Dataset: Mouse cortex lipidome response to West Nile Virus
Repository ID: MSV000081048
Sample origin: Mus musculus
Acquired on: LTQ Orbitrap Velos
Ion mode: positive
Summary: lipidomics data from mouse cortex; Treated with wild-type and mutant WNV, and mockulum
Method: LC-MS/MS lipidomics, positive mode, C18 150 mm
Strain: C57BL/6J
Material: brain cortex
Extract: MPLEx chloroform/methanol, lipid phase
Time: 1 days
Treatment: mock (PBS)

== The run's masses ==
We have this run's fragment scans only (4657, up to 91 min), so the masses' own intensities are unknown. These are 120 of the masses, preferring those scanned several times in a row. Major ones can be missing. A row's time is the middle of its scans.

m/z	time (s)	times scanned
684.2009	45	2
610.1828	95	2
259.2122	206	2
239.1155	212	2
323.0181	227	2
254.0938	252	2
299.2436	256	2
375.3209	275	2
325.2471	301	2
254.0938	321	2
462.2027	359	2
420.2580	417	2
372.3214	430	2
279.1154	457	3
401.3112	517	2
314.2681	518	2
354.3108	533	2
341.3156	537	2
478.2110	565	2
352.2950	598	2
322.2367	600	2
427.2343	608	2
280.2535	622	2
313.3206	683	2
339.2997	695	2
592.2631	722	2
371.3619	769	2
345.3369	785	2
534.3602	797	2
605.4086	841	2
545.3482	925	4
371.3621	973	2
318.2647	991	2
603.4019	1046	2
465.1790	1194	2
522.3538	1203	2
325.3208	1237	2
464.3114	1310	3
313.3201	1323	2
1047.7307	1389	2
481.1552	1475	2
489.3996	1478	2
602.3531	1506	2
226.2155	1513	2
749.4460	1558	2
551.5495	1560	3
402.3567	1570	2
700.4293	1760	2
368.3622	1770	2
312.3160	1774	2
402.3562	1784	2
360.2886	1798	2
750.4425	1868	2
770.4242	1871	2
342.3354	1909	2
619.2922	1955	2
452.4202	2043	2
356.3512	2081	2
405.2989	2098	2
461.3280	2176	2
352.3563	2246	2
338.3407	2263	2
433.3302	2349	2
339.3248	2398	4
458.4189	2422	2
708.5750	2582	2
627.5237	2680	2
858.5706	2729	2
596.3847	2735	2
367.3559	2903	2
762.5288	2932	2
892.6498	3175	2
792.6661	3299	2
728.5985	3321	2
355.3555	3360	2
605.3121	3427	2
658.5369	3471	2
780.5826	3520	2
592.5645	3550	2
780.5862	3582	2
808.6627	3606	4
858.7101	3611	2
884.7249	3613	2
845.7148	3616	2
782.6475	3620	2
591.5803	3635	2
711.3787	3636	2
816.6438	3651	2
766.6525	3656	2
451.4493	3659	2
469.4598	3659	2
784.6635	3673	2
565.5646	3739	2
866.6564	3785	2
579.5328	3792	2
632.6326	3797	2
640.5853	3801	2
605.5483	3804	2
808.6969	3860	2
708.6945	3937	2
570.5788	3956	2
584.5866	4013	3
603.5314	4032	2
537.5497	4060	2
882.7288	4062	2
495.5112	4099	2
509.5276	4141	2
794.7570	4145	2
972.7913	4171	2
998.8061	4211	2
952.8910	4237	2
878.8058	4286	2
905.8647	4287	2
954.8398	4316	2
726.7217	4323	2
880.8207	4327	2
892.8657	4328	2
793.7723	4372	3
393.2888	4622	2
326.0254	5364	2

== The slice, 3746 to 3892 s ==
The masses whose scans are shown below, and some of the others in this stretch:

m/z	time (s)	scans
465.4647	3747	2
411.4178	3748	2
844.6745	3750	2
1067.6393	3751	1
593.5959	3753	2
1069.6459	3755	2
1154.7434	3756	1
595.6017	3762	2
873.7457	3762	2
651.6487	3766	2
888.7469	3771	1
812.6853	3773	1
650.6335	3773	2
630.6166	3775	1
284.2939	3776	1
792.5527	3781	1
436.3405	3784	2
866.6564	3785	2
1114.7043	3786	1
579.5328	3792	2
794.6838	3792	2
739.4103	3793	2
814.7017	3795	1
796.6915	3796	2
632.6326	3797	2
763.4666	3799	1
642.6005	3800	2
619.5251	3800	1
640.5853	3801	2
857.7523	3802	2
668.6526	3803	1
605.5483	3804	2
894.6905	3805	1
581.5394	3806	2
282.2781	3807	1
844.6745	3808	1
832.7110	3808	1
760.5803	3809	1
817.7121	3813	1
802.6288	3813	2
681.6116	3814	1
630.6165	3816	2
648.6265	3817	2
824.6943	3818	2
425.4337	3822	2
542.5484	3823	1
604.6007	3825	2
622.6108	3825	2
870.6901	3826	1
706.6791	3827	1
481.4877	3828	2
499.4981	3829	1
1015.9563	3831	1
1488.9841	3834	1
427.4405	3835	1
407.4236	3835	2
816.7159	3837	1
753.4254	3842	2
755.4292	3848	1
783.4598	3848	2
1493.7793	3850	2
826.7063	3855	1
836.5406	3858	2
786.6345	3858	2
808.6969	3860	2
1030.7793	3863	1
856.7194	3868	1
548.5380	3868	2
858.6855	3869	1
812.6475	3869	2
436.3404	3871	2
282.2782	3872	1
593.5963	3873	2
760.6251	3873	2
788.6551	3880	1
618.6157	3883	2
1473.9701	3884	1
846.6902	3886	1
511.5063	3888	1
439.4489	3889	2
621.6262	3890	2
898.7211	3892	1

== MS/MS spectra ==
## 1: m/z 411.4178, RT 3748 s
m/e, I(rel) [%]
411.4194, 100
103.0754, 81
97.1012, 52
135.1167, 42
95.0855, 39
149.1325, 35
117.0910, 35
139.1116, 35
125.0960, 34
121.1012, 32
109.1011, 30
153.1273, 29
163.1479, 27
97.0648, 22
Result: Ion C27H55O2+, likely [M+H]+ of C27H54O2; structure open. Likely class: Fatty Acyls.
Peak assignments:
  95.0855 = C7H11+
  97.0648 = C6H9O+
  97.1012 = C7H13+
  103.0754 = C5H11O2+
  109.1011 = C8H13+
  117.0910 = C6H13O2+
  121.1012 = C9H13+
  125.0960 = C8H13O+
  135.1167 = C10H15+
  139.1116 = C9H15O+
  149.1325 = C11H17+
  153.1273 = C10H17O+
  163.1479 = C12H19+
  411.4194 = precursor
Possible structures for C27H54O2 [M+H]+ (probability):
  33% Methyl hexacosanoate, CCCCCCCCCCCCCCCCCCCCCCCCCC(=O)OC
  3% 3-methylbutyl docosanoate, CCCCCCCCCCCCCCCCCCCCCC(=O)OCCC(C)C
  64% something else

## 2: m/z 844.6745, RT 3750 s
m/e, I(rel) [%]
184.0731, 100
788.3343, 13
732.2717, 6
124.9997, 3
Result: [M+H]+ of PC 40:1, C48H94NO8P (rule-based lipid annotation).
Peak assignments:
  184.0731 = C5H15NO4P+

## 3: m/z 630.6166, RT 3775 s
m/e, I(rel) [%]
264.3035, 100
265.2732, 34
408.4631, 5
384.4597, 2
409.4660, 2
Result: Best ion formula, uncertain: C42H80NO2+. This scan alone may not settle the call. Much of the strong signal is not assigned to this ion.

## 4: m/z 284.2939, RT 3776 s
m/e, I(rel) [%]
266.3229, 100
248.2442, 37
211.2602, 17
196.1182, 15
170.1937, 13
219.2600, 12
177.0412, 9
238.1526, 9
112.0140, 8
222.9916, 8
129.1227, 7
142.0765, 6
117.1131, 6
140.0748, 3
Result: Best ion formula, uncertain: C18H38NO+.

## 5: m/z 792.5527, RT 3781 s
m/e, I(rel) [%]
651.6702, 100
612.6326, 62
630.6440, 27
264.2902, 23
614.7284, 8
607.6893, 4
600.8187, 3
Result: Best ion formula, uncertain: C45H79NO8P+. This scan alone may not settle the call. Much of the strong signal is not assigned to this ion.

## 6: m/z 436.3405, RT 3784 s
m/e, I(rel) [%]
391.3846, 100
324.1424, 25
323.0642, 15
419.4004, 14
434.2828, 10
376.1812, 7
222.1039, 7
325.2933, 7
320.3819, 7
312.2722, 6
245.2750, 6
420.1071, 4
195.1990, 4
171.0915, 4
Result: Best ion formula, uncertain: C26H46NO4+. This scan alone may not settle the call.

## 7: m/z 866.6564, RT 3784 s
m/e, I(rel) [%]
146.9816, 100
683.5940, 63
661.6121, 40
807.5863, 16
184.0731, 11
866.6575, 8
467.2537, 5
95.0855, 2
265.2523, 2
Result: A weak lead: PC 40:1, C48H94NO8P, [M+Na]+. This scan alone may not settle the call.
Peak assignments:
  146.9816 = C2H5NaO4P+
  807.5863 = C45H85NaO8P+
  866.6575 = precursor

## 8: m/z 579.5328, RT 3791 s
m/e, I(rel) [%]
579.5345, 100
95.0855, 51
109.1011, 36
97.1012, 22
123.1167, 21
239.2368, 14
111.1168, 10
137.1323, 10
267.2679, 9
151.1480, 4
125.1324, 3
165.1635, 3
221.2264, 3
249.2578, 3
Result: The ion is C37H71O4+. Likely class: Glycerolipids.
Peak assignments:
  95.0855 = C7H11+
  97.1012 = C7H13+
  109.1011 = C8H13+
  111.1168 = C8H15+
  123.1167 = C9H15+
  125.1324 = C9H17+
  137.1323 = C10H17+
  151.1480 = C11H19+
  165.1635 = C12H21+
  221.2264 = C16H29+
  239.2368 = C16H31O+
  249.2578 = C18H33+
  267.2679 = C18H35O+
  579.5345 = precursor

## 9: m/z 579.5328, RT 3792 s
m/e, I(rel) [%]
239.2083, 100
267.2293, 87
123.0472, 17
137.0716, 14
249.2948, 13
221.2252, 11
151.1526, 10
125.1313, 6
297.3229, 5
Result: The ion is C37H71O4+. This scan alone may not settle the call.

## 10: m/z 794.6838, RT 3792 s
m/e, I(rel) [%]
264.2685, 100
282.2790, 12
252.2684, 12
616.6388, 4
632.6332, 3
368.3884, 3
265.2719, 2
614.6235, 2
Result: Ion C48H92NO7+, likely [M+H-H2O]+ of C48H93NO8; structure open. Likely class: Sphingolipids.
Peak assignments:
  252.2684 = C17H34N+
  264.2685 = C18H34N+
  282.2790 = C18H36NO+
  616.6388 = C42H82NO+

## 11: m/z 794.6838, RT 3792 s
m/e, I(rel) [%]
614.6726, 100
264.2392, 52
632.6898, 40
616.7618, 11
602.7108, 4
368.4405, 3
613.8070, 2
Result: The ion is C48H92NO7+. This scan alone may not settle the call.

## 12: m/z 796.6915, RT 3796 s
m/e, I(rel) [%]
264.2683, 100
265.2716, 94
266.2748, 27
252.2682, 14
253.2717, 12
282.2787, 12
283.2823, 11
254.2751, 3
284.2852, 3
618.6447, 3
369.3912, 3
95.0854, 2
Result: Best ion formula, uncertain: C48H92NO7+. The selected precursor is its M+2 isotope peak.

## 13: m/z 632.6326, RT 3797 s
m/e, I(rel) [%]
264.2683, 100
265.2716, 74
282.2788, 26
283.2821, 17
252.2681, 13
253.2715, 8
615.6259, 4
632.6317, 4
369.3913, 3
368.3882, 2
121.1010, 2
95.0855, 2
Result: Fragments are those of a ceramide. Mass fits Cer 18:1;O2/24:0, C42H83NO3, as [M+H-H2O]+.
Peak assignments:
  252.2681 = C17H34N+
  264.2683 = C18H34N+
  282.2788 = C18H36NO+
  632.6317 = precursor

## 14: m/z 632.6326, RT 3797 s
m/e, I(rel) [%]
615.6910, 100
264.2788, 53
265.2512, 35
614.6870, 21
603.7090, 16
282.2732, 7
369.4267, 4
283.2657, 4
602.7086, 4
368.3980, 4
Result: The ion is C42H82NO2+. This scan alone may not settle the call. Much of the strong signal is not assigned to this ion.

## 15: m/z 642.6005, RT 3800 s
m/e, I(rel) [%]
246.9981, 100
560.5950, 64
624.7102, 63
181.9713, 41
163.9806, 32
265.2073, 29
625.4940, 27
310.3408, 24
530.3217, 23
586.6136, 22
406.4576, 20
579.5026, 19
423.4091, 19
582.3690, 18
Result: Best ion formula, uncertain: C39H80NO5+. This scan alone may not settle the call.

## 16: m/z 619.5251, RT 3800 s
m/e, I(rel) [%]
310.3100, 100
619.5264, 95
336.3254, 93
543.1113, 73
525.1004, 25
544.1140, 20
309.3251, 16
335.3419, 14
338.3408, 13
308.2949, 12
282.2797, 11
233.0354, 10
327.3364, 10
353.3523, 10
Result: Best ion formula, uncertain: C37H72NaO5+. This scan alone may not settle the call. Much of the strong signal is not assigned to this ion.

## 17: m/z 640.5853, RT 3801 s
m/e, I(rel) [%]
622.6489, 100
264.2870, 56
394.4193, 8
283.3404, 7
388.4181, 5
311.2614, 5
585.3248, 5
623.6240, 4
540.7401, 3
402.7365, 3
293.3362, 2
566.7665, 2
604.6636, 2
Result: Best ion formula, uncertain: C39H78NO5+. Much of the strong signal is not assigned to this ion.

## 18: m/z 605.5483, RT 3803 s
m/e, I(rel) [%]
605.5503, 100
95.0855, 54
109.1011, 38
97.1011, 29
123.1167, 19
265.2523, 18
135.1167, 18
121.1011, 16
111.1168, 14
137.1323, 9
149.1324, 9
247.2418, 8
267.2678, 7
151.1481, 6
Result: Ion C39H73O4+, likely [M+H-H2O]+ of C39H74O5; structure open. Likely class: Glycerolipids.
Peak assignments:
  95.0855 = C7H11+
  97.1011 = C7H13+
  109.1011 = C8H13+
  111.1168 = C8H15+
  121.1011 = C9H13+
  123.1167 = C9H15+
  135.1167 = C10H15+
  137.1323 = C10H17+
  149.1324 = C11H17+
  151.1481 = C11H19+
  247.2418 = C18H31+
  265.2523 = C18H33O+
  267.2678 = C18H35O+
  605.5503 = precursor

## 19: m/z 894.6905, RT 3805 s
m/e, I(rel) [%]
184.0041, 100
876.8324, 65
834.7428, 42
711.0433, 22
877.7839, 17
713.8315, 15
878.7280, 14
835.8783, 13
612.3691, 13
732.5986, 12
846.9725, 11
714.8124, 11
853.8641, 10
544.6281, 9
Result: Best ion formula, uncertain: C52H97NO8P+. This scan alone may not settle the call.

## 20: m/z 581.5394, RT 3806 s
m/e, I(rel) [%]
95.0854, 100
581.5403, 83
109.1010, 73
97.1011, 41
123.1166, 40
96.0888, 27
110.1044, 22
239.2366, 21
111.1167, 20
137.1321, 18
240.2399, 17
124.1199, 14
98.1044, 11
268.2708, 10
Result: Best ion formula, uncertain: C37H71O4+. The selected precursor is its M+2 isotope peak.

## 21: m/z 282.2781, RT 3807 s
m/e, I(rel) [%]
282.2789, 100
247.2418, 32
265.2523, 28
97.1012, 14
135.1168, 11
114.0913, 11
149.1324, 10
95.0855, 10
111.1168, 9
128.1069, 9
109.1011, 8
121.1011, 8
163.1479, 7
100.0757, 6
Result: A weak lead: FA 18:1 amide, C18H35NO, [M+H]+.
Peak assignments:
  95.0855 = C7H11+
  97.1012 = C7H13+
  100.0757 = C5H10NO+
  109.1011 = C8H13+
  111.1168 = C8H15+
  114.0913 = C6H12NO+
  121.1011 = C9H13+
  128.1069 = C7H14NO+
  135.1168 = C10H15+
  149.1324 = C11H17+
  247.2418 = C18H31+
  265.2523 = C18H33O+
  282.2789 = precursor

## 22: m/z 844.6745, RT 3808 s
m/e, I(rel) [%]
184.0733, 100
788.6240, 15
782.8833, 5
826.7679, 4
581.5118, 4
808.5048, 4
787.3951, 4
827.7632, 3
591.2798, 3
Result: phosphatidylcholine; PC 40:1; C48H94NO8P; [M+H]+.
Peak assignments:
  184.0733 = C5H15NO4P+

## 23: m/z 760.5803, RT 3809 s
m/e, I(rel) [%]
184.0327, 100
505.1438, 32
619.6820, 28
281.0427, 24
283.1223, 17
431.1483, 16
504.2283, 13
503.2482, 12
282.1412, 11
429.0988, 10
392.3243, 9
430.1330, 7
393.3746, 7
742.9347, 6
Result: Best ion formula, uncertain: C42H83NO8P+. This scan alone may not settle the call.

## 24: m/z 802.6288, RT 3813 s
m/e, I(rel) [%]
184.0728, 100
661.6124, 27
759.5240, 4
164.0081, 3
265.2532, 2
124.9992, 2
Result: The ion is C45H89NO8P+. Likely class: Glycerophospholipids.
Peak assignments:
  184.0728 = C5H15NO4P+
  661.6124 = C43H81O4+

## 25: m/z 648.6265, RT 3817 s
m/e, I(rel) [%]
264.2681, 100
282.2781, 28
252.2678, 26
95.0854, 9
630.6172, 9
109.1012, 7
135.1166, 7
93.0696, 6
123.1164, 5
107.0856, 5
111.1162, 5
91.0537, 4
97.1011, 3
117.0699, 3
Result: Lipid: Cer 18:1;O2/24:1 (C42H81NO3, [M+H]+).
Peak assignments:
  93.0696 = C7H9+
  95.0854 = C7H11+
  107.0856 = C8H11+
  109.1012 = C8H13+
  111.1162 = C8H15+
  123.1164 = C9H15+
  135.1166 = C10H15+
  252.2678 = C17H34N+
  264.2681 = C18H34N+
  282.2781 = C18H36NO+
  630.6172 = C42H80NO2+

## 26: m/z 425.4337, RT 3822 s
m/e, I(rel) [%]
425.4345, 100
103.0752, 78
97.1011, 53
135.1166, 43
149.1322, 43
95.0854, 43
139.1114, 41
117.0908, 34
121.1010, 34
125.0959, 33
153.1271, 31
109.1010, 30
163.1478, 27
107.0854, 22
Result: The ion is C28H57O2+.
Peak assignments:
  95.0854 = C7H11+
  97.1011 = C7H13+
  103.0752 = C5H11O2+
  107.0854 = C8H11+
  109.1010 = C8H13+
  117.0908 = C6H13O2+
  121.1010 = C9H13+
  125.0959 = C8H13O+
  135.1166 = C10H15+
  139.1114 = C9H15O+
  149.1322 = C11H17+
  153.1271 = C10H17O+
  163.1478 = C12H19+
  425.4345 = precursor

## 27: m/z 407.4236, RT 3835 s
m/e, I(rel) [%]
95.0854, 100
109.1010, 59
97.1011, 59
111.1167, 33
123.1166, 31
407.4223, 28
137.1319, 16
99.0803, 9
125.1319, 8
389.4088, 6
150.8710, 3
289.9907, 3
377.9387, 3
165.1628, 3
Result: Ion C28H55O+, likely [M+H]+ of C28H54O; structure open.
Peak assignments:
  95.0854 = C7H11+
  97.1011 = C7H13+
  99.0803 = C6H11O+
  109.1010 = C8H13+
  111.1167 = C8H15+
  123.1166 = C9H15+
  125.1319 = C9H17+
  137.1319 = C10H17+
  407.4223 = precursor

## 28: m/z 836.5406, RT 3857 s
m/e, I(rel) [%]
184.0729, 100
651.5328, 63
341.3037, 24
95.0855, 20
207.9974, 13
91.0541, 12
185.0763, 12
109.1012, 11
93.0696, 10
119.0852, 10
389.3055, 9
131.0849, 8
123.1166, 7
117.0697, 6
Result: [M+H]+ of PS 40:6, C46H78NO10P (rule-based lipid annotation).
Peak assignments:
  91.0541 = C7H7+
  93.0696 = C7H9+
  95.0855 = C7H11+
  109.1012 = C8H13+
  117.0697 = C9H9+
  119.0852 = C9H11+
  123.1166 = C9H15+
  131.0849 = C10H11+
  341.3037 = C21H41O3+
  389.3055 = C25H41O3+

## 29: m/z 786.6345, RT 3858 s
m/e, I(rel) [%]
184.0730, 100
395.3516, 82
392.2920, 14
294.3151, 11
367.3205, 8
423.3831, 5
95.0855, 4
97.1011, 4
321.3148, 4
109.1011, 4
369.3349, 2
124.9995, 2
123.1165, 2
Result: The ion is C45H89NO7P+. Likely class: Glycerophospholipids.
Peak assignments:
  95.0855 = C7H11+
  184.0730 = C5H15NO4P+
  294.3151 = C20H40N+
  367.3205 = C23H43O3+
  392.2920 = C20H43NO4P+
  395.3516 = C25H47O3+
  423.3831 = C27H51O3+

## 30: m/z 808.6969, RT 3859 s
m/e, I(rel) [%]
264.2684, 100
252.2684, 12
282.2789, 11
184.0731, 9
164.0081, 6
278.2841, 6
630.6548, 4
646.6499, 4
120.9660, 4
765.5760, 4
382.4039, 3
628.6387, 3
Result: Ion C49H94NO7+, likely [M+H-H2O]+ of C49H95NO8; structure open.
Peak assignments:
  252.2684 = C17H34N+
  264.2684 = C18H34N+
  278.2841 = C19H36N+
  282.2789 = C18H36NO+
  630.6548 = C43H84NO+

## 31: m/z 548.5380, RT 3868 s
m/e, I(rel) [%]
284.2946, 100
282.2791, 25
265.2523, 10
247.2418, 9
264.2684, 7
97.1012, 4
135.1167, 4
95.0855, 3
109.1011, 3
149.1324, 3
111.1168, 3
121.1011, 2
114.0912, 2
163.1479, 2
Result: The ion is C36H70NO2+. Likely class: Fatty Acyls.
Peak assignments:
  97.1012 = C7H13+
  247.2418 = C18H31+
  264.2684 = C18H34N+
  265.2523 = C18H33O+
  282.2791 = C18H36NO+
  284.2946 = C18H38NO+

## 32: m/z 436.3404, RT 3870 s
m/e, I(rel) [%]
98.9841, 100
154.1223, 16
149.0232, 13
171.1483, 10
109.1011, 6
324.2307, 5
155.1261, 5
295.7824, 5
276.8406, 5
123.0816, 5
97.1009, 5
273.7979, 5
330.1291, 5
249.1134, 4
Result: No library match. Formula: undetermined. Fragments with one fitting formula: 154.1223 C9H16NO+, 109.1011 C8H13+.

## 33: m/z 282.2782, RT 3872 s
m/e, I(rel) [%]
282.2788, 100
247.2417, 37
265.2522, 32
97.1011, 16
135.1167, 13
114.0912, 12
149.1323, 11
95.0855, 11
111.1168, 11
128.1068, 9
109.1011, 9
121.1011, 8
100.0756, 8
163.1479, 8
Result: The ion is C18H36NO+. Likely class: Fatty Acyls.
Peak assignments:
  95.0855 = C7H11+
  97.1011 = C7H13+
  100.0756 = C5H10NO+
  109.1011 = C8H13+
  111.1168 = C8H15+
  114.0912 = C6H12NO+
  121.1011 = C9H13+
  128.1068 = C7H14NO+
  135.1167 = C10H15+
  149.1323 = C11H17+
  247.2417 = C18H31+
  265.2522 = C18H33O+
  282.2788 = precursor

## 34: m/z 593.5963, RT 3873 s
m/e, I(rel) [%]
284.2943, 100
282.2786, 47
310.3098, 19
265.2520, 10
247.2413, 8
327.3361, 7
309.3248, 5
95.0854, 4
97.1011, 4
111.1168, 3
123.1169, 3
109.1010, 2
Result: Ion C38H77N2O2+, likely [M+H]+ of C38H76N2O2; structure open. Likely class: Fatty Acyls.
Peak assignments:
  95.0854 = C7H11+
  247.2413 = C18H31+
  265.2520 = C18H33O+
  282.2786 = C18H36NO+
  284.2943 = C18H38NO+
  309.3248 = C20H41N2+
  310.3098 = C20H40NO+
  327.3361 = C20H43N2O+
Possible structures for C38H76N2O2 [M+H]+ (probability):
  38% N-[1-(octadecanoylamino)ethyl]octadecanamide, CCCCCCCCCCCCCCCCCC(=O)NC(C)NC(=O)CCCCCCCCCCCCCCCCC
  62% something else

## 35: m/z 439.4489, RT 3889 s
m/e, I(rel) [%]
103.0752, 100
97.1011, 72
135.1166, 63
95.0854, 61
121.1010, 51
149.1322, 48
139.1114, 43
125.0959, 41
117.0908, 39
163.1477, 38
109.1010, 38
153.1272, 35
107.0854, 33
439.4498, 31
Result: Ion C29H59O2+, likely [M+H]+ of C29H58O2; structure open. Likely class: Fatty Acyls.
Peak assignments:
  95.0854 = C7H11+
  97.1011 = C7H13+
  103.0752 = C5H11O2+
  107.0854 = C8H11+
  109.1010 = C8H13+
  117.0908 = C6H13O2+
  121.1010 = C9H13+
  125.0959 = C8H13O+
  135.1166 = C10H15+
  139.1114 = C9H15O+
  149.1322 = C11H17+
  153.1272 = C10H17O+
  163.1477 = C12H19+
  439.4498 = precursor
Possible structures for C29H58O2 [M+H]+ (probability):
  24% Methyl octacosanoate, CCCCCCCCCCCCCCCCCCCCCCCCCCCC(=O)OC
  4% ethyl heptacosanoate, CCCCCCCCCCCCCCCCCCCCCCCCCCC(=O)OCC
  4% pentyl tetracosanoate, CCCCCCCCCCCCCCCCCCCCCCCC(=O)OCCCCC
  68% something else

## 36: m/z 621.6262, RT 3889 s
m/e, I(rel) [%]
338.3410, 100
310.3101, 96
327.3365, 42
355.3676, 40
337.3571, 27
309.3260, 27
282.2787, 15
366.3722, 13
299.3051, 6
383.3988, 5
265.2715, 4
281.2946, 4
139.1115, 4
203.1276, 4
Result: Ion C40H81N2O2+, likely [M+H]+ of C40H80N2O2; structure open.
Peak assignments:
  139.1115 = C9H15O+
  281.2946 = C18H37N2+
  282.2787 = C18H36NO+
  299.3051 = C18H39N2O+
  309.3260 = C20H41N2+
  310.3101 = C20H40NO+
  327.3365 = C20H43N2O+
  337.3571 = C22H45N2+
  338.3410 = C22H44NO+
  355.3676 = C22H47N2O+
  366.3722 = C24H48NO+
  383.3988 = C24H51N2O+
Possible structures for C40H80N2O2 [M+H]+ (probability):
  21% CCCCCCCCCCCCCCCCCCCC(=O)NCCNC(=O)CCCCCCCCCCCCCCCCC (in silico)
  79% something else

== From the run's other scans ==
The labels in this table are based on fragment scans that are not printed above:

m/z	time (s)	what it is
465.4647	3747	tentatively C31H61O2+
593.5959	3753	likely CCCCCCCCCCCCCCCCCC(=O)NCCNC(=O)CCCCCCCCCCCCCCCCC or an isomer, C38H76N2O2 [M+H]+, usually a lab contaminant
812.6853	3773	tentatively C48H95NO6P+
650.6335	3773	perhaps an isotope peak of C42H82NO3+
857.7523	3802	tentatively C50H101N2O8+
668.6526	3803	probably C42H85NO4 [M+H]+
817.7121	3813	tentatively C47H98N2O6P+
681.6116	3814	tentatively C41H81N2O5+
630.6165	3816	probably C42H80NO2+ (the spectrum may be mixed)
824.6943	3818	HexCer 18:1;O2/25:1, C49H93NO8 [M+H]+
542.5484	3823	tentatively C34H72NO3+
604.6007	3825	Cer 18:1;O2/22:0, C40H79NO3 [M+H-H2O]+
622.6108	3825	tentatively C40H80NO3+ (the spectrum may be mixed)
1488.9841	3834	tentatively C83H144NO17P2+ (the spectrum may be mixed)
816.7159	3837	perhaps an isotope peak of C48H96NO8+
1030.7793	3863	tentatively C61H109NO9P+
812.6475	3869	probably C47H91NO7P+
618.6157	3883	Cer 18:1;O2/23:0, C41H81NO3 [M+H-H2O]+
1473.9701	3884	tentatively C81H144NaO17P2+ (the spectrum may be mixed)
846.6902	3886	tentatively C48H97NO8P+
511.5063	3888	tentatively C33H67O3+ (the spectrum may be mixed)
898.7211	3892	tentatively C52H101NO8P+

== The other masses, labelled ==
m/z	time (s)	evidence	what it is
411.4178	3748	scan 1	probably C27H54O2 [M+H]+
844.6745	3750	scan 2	PC 40:1, C48H94NO8P [M+H]+
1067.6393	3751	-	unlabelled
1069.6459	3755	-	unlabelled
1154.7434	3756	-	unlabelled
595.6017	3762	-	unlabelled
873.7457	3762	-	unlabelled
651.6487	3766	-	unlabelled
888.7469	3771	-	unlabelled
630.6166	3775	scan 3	tentatively C42H80NO2+ (the spectrum may be mixed)
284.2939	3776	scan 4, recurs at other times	tentatively C18H38NO+ (perhaps background, or a peak's tail)
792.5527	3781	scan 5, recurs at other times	tentatively C45H79NO8P+ (the spectrum may be mixed) (perhaps background, or a peak's tail)
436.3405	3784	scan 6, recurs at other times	tentatively C26H46NO4+ (perhaps background, or a peak's tail)
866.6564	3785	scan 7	tentatively PC 40:1, C48H94NO8P [M+Na]+
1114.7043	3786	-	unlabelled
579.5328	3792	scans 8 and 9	C37H71O4+
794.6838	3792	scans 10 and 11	probably C48H93NO8 [M+H-H2O]+
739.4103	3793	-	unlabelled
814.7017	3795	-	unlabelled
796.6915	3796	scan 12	perhaps an isotope peak of C48H92NO7+
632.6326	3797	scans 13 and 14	Cer 18:1;O2/24:0, C42H83NO3 [M+H-H2O]+
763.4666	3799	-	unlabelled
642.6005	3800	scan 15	tentatively C39H80NO5+
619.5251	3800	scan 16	tentatively C37H72NaO5+ (the spectrum may be mixed)
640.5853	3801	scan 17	tentatively C39H78NO5+ (the spectrum may be mixed)
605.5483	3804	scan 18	probably C39H74O5 [M+H-H2O]+
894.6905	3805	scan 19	tentatively C52H97NO8P+
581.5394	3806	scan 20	perhaps an isotope peak of C37H71O4+
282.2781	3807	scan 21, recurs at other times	tentatively FA 18:1 amide, C18H35NO [M+H]+, usually a lab contaminant (perhaps background, or a peak's tail)
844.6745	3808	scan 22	PC 40:1, C48H94NO8P [M+H]+
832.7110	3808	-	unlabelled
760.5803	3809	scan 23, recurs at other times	tentatively C42H83NO8P+ (perhaps background, or a peak's tail)
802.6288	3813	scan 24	C45H89NO8P+
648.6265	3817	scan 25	Cer 18:1;O2/24:1, C42H81NO3 [M+H]+
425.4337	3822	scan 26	C28H57O2+
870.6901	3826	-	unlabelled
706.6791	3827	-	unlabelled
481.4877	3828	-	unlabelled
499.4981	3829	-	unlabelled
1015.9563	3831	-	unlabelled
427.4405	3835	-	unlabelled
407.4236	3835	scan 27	probably C28H54O [M+H]+
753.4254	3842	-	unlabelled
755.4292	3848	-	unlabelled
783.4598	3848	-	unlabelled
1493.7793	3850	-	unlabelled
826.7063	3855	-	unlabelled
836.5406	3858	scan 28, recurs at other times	PS 40:6, C46H78NO10P [M+H]+ (perhaps background, or a peak's tail)
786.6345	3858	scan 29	C45H89NO7P+
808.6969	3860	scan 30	probably C49H95NO8 [M+H-H2O]+
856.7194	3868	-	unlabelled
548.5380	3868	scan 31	C36H70NO2+
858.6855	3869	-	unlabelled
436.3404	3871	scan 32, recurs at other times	unlabelled (perhaps background, or a peak's tail)
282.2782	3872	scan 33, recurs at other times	C18H36NO+ (perhaps background, or a peak's tail)
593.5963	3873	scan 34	probably C38H76N2O2 [M+H]+
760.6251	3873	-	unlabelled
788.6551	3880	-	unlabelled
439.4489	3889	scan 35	probably C29H58O2 [M+H]+
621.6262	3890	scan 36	probably C40H80N2O2 [M+H]+